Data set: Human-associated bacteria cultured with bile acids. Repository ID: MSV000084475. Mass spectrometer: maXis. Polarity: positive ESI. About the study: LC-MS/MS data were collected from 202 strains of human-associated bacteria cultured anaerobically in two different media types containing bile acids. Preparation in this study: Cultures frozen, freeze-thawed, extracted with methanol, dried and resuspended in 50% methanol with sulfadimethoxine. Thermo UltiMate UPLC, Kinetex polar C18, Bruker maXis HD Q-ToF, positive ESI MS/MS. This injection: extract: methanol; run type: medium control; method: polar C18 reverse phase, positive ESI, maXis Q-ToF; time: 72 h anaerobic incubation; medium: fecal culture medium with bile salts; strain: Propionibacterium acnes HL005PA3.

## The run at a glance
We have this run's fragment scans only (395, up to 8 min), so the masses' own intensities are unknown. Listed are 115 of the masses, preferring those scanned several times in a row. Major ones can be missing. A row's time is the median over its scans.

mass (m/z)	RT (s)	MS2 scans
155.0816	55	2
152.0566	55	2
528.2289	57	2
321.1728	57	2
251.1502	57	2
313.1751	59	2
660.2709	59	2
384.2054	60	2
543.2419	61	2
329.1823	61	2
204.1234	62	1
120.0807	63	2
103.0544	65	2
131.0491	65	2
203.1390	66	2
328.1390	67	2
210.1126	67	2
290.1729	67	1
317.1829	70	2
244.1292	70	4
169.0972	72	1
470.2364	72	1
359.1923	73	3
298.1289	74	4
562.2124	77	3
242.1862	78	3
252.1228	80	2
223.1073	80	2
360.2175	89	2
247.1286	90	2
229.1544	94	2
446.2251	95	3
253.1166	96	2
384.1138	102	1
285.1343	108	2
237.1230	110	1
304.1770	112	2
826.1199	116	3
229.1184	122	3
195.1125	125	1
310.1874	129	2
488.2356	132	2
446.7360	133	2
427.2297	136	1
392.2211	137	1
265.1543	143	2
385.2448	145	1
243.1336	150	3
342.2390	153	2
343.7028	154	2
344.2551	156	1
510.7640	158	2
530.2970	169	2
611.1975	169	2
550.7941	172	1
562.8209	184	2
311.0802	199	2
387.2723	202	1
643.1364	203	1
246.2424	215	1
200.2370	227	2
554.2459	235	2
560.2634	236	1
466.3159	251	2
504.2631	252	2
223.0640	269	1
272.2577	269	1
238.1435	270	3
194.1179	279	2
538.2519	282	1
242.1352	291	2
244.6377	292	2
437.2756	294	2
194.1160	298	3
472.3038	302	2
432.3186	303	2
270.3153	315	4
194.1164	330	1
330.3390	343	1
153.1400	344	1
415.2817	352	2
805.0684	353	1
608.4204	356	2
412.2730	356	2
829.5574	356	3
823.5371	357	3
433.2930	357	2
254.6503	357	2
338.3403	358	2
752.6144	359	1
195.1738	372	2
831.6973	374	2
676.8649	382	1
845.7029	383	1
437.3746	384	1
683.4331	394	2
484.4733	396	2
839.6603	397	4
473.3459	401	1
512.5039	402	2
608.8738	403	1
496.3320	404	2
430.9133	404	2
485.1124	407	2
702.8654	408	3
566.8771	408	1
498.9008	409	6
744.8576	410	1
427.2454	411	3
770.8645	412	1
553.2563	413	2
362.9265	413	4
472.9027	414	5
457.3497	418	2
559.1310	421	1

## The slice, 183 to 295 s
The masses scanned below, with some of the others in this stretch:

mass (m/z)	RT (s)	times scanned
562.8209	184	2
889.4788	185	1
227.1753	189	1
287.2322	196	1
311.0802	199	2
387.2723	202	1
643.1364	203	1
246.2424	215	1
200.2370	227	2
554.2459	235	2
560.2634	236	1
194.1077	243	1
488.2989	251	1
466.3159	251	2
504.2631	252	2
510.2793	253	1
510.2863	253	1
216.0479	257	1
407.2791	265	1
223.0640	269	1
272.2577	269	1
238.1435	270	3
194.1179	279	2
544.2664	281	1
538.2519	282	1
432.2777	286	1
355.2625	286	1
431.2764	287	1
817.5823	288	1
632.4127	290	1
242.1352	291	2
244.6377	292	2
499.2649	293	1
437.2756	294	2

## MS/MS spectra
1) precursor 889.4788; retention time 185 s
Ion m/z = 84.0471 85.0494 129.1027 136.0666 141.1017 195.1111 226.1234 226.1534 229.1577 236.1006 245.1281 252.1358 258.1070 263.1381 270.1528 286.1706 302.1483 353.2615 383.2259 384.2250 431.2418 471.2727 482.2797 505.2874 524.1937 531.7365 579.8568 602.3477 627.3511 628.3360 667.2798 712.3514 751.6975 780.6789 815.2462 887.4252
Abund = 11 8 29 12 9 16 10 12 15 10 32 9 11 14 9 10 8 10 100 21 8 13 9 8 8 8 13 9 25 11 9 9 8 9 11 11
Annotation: [M+H]+ of C46H64N8O10; a weak lead is CCC(C)C(NC(=O)C1CCCN1C(=O)CNC(=O)C1CCCN1C(=O)C(Cc1ccccc1)NC(=O)C1CCCN1C(=O)C(Cc1ccc(O)cc1)NC(=O)C(N)C(C)C)C(=O)O or something close to it. Likely class: Carboxylic acids and derivatives. This scan alone may not settle the call.
Ranked candidates for C46H64N8O10 [M+H]+:
CCC(C)C(NC(=O)C1CCCN1C(=O)CNC(=O)C1CCCN1C(=O)C(Cc1ccccc1)NC(=O)C1CCCN1C(=O)C(Cc1ccc(O)cc1)NC(=O)C(N)C(C)C)C(=O)O, p=0.34
none of these, p=0.66
Annotated peaks:
129.1027: C6H13N2O+
141.1017: C7H13N2O+
226.1234: C15H16NO+
226.1534: C9H18N6O+•
229.1577: C16H21O+
245.1281: C14H17N2O2+
263.1381: C14H19N2O3+
353.2615: C12H33N8O4+
667.2798: C31H39N8O9+

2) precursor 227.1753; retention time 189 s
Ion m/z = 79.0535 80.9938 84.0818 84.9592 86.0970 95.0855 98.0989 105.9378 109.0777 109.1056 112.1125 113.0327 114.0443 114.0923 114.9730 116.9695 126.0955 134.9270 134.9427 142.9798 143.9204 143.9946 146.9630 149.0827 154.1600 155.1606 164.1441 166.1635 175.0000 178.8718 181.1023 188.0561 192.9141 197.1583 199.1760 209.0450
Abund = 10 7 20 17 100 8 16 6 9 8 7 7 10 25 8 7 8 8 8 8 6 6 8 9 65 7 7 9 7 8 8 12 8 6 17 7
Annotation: Composition C12H23N2O2+; not identified further.

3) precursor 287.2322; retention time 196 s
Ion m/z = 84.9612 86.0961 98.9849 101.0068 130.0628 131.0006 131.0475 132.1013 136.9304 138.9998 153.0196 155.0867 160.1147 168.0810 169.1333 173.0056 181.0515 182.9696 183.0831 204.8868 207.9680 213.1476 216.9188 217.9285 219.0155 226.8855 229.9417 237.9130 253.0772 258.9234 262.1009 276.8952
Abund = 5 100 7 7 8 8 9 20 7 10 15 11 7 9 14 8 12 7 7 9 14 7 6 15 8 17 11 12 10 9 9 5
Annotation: Ion C15H31N2O3+, likely [M+H]+ of C15H30N2O3; structure open. This scan alone may not settle the call.
Ranked candidates for C15H30N2O3 [M+H]+:
CCC(C)C(NC(=O)NC(C)CCCC(C)C)C(=O)O, p=0.12
4-methyl-2-(octan-2-ylcarbamoylamino)pentanoic acid, CCCCCCC(C)NC(=O)NC(CC(C)C)C(=O)O, p=0.08
4-methyl-2-(octylcarbamoylamino)pentanoic acid, CCCCCCCCNC(=O)NC(CC(C)C)C(=O)O, p=0.07
2-(2-ethylhexylcarbamoylamino)-4-methylpentanoic acid, CCCCC(CC)CNC(=O)NC(CC(C)C)C(=O)O, p=0.03
none of these, p=0.70
Annotated peaks:
86.0961: C5H12N+
132.1013: C6H14NO2+
169.1333: C9H17N2O+
213.1476: C12H21O3+ (C3H10N2 lost)

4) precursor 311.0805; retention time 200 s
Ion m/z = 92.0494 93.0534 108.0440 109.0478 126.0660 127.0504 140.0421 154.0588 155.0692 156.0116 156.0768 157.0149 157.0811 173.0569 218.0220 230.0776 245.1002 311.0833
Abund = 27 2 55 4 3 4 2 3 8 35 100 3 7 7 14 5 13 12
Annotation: [M+H]+ of C12H14N4O4S, probably Sulfadimethoxine, COc1cc(NS(=O)(=O)c2ccc(N)cc2)nc(OC)n1. Likely class: Benzene and substituted derivatives.
Ranked candidates for C12H14N4O4S [M+H]+:
Sulfadimethoxine, COc1cc(NS(=O)(=O)c2ccc(N)cc2)nc(OC)n1, p=0.79
sulphamoprine, COc1cc(OC)nc(NS(=O)(=O)c2ccc(N)cc2)n1, p=0.09
Sulfadoxine, COc1ncnc(NS(=O)(=O)c2ccc(N)cc2)c1OC, p=0.05
none of these, p=0.07
Annotated peaks:
92.0494: C6H6N+ (piece *c1ccc(N)cc1)
108.0440: C6H6NO+
127.0504: C5H7N2O2+
156.0116: C6H6NO2S+ (piece *S(=O)(=O)c1ccc(N)cc1)
156.0768: C6H10N3O2+ (piece *Nc1cc(OC)nc(OC)n1)
218.0220: C6H8N3O4S+ (piece *S(=O)(=O)Nc1cc(OC)nc(OC)n1)
311.0833: precursor

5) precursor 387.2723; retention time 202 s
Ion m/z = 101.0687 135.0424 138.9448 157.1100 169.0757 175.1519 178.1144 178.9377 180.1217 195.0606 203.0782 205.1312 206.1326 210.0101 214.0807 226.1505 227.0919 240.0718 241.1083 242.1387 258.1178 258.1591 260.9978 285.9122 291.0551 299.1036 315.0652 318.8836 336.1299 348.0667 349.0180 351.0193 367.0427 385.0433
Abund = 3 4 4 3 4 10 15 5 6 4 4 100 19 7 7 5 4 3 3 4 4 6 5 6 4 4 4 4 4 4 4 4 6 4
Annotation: Ion formula probably C20H36N4NaO2+. This scan alone may not settle the call.
Annotated peaks:
135.0424: C6H8NaO2+
169.0757: C11H9N2+
203.0782: C9H12N2NaO2+
205.1312: C10H18N2NaO+

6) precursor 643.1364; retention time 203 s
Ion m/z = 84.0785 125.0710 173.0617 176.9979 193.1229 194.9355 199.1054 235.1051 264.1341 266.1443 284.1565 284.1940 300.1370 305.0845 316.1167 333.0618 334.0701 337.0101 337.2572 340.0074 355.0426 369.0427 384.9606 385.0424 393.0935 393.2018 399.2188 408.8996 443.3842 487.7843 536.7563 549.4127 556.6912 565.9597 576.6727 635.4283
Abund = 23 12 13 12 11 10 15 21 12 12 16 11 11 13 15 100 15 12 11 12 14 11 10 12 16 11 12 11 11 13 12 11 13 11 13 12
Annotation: Elutes with scan 4, and the two masses fit one molecule, C12H14N4O4S, as [M+H]+ there and [2M+Na]+ here. So this ion is probably C24H28N8NaO8S2+.
Annotated peaks:
125.0710: C6H9N2O+
264.1341: C13H18N3O3+
399.2188: C23H25N7+•

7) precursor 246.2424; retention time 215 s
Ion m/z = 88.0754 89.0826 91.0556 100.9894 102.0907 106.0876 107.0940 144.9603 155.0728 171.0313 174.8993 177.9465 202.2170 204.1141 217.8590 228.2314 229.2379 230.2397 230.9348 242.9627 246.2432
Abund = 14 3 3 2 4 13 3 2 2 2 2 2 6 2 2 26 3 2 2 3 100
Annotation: Composition C14H32NO2+; not identified further. This scan alone may not settle the call.
Annotated peaks:
88.0754: C4H10NO+
102.0907: C5H12NO+
202.2170: C12H28NO+ (C2H4O lost)
228.2314: C14H30NO+ (H2O lost)
246.2432: precursor

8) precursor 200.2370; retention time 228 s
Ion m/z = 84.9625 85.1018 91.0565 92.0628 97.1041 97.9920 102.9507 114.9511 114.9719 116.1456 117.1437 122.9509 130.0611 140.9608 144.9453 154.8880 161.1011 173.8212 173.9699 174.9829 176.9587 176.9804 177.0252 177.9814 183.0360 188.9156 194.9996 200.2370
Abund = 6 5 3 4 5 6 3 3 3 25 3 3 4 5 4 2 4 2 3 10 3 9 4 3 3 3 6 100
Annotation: Ion formula probably C13H30N+.

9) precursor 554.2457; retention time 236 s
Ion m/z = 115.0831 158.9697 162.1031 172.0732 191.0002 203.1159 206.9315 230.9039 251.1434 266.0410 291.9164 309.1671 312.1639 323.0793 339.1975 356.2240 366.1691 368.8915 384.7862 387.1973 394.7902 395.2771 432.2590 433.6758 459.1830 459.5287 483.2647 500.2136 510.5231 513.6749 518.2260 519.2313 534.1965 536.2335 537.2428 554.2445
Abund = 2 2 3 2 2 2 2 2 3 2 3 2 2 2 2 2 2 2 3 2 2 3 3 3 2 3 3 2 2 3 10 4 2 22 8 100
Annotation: Losses from the precursor: H2O to 536.2335, 2 H2O to 518.2260.

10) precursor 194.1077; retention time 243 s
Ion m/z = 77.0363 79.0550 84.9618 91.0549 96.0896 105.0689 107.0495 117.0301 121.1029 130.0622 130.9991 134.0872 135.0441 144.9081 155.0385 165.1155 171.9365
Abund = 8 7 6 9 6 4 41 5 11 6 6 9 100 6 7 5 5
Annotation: No annotation.

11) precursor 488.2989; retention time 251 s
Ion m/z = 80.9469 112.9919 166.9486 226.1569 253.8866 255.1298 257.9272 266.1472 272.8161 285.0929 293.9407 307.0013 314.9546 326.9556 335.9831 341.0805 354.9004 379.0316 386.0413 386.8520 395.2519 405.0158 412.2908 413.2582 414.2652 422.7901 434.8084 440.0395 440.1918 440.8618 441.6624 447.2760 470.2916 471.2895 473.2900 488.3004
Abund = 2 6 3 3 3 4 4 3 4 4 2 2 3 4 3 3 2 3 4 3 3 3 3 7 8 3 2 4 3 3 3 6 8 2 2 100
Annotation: [M+Na]+ of C26H43NO6; a weak lead is glycocholic acid, CC(CCC(=O)NCC(=O)O)C1CCC2C3C(O)CC4CC(O)CCC4(C)C3CC(O)C12C or something close to it.

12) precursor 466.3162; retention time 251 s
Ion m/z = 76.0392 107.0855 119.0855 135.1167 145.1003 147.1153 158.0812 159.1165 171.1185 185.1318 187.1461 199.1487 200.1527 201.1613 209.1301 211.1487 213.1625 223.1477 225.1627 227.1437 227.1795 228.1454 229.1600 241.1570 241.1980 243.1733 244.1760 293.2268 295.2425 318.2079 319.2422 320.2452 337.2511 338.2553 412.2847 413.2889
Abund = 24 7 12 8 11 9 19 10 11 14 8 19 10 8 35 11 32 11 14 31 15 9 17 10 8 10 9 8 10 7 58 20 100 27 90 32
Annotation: Appears at about the same time as scan 11, and the two masses fit one molecule, C26H43NO6, as [M+Na]+ there and [M+H]+ here. Tentative: glycocholic acid (C26H43NO6, [M+H]+), CC(CCC(O)=NCC(=O)O)C1CCC2C3C(O)CC4CC(O)CCC4(C)C3CC(O)C12C, or a close isomer. Compound class: Lipids and lipid-like molecules > Steroids and steroid derivatives.
Annotated peaks:
76.0392: C2H6NO2+
107.0855: C8H11+
119.0855: C9H11+
135.1167: C10H15+
145.1003: C11H13+
158.0812: C7H12NO3+
159.1165: C12H15+
185.1318: C14H17+
199.1487: C15H19+
211.1487: C16H19+
213.1625: C16H21+
223.1477: C17H19+
225.1627: C17H21+
227.1437: C16H19O+
229.1600: C16H21O+
243.1733: C17H23O+
319.2422: C24H31+
337.2511: C24H33O+
412.2847: C26H38NO3+ (3 H2O lost)

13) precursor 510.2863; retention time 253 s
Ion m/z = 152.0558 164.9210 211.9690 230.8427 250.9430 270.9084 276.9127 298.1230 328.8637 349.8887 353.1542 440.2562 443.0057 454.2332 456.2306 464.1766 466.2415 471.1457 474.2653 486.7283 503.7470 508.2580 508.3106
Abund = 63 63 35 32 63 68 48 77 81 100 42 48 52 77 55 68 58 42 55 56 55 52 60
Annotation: Ion formula probably C28H41NNaO6+. This ion alone may not settle the call.

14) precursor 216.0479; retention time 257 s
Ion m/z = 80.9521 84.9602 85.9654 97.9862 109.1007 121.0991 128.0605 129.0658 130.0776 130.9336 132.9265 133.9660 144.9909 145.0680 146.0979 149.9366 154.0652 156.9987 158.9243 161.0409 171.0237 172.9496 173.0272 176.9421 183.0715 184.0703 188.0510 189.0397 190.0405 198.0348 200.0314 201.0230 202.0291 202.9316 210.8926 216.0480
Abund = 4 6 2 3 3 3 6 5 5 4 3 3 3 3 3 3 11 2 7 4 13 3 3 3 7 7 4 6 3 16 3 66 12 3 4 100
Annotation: Composition C12H10NOS+; not identified further. This scan alone may not settle the call.

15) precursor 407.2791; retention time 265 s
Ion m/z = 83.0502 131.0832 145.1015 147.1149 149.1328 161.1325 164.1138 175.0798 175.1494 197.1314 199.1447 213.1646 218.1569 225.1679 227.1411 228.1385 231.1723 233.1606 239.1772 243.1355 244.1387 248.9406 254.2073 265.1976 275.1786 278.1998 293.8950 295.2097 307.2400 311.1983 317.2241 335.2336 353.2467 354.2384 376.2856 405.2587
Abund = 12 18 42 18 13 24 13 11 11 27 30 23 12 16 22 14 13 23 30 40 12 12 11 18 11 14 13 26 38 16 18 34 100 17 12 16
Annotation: [M+H]+ of C24H38O5; a weak lead is 3-alpha-7-beta-12-keto, CC(CCC(=O)O)C1CCC2C3C(O)CC4CC(O)CCC4(C)C3CC(=O)C12C or something close to it.

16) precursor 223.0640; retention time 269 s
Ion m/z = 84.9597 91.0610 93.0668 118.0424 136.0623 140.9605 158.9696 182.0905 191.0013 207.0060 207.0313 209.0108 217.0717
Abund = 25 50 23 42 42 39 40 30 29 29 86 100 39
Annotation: Ion formula probably C9H19S3+. This scan alone may not settle the call. Much of the strong signal is not assigned to this ion.

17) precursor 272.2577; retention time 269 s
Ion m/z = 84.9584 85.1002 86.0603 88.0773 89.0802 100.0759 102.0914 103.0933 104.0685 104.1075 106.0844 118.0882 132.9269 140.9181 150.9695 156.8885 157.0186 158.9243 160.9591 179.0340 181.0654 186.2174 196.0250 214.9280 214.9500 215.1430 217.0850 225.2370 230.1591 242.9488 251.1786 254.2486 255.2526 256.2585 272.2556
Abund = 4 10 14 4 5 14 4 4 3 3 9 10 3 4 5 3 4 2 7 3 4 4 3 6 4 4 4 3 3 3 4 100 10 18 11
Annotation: Ion C16H34NO2+, likely [M+H]+ of C16H33NO2; structure open.
Annotated peaks:
86.0603: C4H8NO+
100.0759: C5H10NO+
102.0914: C5H12NO+
254.2486: C16H32NO+ (H2O lost)
272.2556: precursor

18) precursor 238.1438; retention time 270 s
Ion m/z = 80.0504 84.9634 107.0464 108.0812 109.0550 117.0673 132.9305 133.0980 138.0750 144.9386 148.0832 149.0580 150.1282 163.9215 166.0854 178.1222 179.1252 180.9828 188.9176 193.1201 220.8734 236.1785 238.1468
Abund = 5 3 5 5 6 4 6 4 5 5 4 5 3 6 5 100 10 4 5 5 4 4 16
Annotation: Ion formula probably C13H20NO3+.
Annotated peaks:
80.0504: C5H6N+
108.0812: C7H10N+
166.0854: C9H12NO2+ (C4H8O lost)
178.1222: C11H16NO+ (C2H4O2 lost)

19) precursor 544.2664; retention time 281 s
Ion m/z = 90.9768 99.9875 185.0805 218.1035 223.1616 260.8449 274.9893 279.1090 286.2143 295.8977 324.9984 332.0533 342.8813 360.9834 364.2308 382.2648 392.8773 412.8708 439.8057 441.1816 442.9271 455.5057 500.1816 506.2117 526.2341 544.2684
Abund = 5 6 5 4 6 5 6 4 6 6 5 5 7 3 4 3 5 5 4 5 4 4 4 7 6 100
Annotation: Ion formula probably C31H39NNaO6+. This scan alone may not settle the call.

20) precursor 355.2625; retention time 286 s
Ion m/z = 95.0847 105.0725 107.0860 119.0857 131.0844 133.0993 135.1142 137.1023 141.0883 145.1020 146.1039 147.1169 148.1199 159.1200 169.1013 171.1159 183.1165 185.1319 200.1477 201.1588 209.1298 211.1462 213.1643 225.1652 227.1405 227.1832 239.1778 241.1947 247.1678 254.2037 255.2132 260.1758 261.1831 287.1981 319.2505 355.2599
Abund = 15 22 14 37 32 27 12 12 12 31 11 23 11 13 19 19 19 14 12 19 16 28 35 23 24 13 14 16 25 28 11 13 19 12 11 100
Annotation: By mass alone: 169.1013 C13H13+, 147.1169 C11H15+, 145.1020 C11H13+, 119.0857 C9H11+, 107.0860 C8H11+, 95.0847 C7H11+.

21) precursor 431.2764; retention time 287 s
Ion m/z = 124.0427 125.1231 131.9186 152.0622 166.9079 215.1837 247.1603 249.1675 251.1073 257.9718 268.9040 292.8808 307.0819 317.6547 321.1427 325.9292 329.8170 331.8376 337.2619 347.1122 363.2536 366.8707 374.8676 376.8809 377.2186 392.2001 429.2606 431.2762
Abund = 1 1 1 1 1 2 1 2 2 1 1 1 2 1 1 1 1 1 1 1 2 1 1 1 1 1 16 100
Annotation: Composition C24H40NaO5+; not identified further. This scan alone may not settle the call.

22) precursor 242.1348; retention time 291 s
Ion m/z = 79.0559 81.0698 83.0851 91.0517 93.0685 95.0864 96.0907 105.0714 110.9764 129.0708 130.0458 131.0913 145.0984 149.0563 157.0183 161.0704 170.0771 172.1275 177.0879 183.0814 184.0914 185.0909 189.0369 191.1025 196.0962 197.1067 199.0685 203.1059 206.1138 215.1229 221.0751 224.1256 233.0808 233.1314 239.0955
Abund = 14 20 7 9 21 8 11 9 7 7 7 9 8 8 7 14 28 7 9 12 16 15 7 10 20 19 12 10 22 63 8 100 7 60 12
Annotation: Losses from the precursor: HCN to 215.1229, 2 H2O to 206.1138. By mass alone: 95.0864 C7H11+, 83.0851 C6H11+.

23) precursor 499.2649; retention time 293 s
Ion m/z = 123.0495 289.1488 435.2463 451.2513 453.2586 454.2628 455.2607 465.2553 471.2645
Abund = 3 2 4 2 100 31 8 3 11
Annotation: Ion formula probably C27H40NaO7+. This scan alone may not settle the call.
Annotated peaks:
453.2586: C26H38NaO5+ (CH2O2 lost)

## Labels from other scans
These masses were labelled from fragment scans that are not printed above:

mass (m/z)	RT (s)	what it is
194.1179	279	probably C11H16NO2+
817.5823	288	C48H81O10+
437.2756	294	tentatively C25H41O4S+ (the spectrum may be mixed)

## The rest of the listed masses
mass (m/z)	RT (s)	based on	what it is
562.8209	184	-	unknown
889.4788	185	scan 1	tentatively CCC(C)C(NC(=O)C1CCCN1C(=O)CNC(=O)C1CCCN1C(=O)C(Cc1ccccc1)NC(=O)C1CCCN1C(=O)C(Cc1ccc(O)cc1)NC(=O)C(N)C(C)C)C(=O)O or an isomer, C46H64N8O10 [M+H]+
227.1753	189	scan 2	probably C12H23N2O2+
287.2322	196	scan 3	probably C15H30N2O3 [M+H]+
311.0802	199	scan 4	likely Sulfadimethoxine, C12H14N4O4S [M+H]+, often an added standard
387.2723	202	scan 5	tentatively C20H36N4NaO2+
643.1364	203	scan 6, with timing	probably [2M+Na]+ of the molecule that gives 311.0802 (likely Sulfadimethoxine), often an added standard
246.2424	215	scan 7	probably C14H32NO2+
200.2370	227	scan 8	tentatively C13H30N+
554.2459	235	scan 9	unknown
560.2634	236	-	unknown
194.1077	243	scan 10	unknown
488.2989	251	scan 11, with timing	probably [M+Na]+ of the molecule that gives 466.3159 (tentatively glycocholic acid or an isomer)
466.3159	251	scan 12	tentatively glycocholic acid or an isomer, C26H43NO6 [M+H]+
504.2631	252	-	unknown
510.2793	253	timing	probably [M+2Na-H]+ of the molecule that gives 466.3159 (tentatively glycocholic acid or an isomer)
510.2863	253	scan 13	tentatively C28H41NNaO6+
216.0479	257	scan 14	probably C12H10NOS+
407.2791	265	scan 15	tentatively 3-alpha-7-beta-12-keto or an isomer, C24H38O5 [M+H]+
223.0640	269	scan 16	tentatively C9H19S3+ (the spectrum may be mixed)
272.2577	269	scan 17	probably C16H33NO2 [M+H]+
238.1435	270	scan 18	tentatively C13H20NO3+
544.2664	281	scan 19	tentatively C31H39NNaO6+
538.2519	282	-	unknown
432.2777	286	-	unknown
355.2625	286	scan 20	unknown
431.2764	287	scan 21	probably C24H40NaO5+
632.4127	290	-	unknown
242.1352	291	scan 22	unknown
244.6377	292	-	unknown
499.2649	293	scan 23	tentatively C27H40NaO7+

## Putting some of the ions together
- At 199 s, 2 masses probably come from one molecule, likely Sulfadimethoxine (C12H14N4O4S), often an added standard: 311.0802 [M+H]+ and 643.1364 [2M+Na]+.
- At 251 s, 3 masses probably come from one molecule, tentatively glycocholic acid or an isomer (C26H43NO6): 466.3159 [M+H]+, 488.2989 [M+Na]+ and 510.2793 [M+2Na-H]+.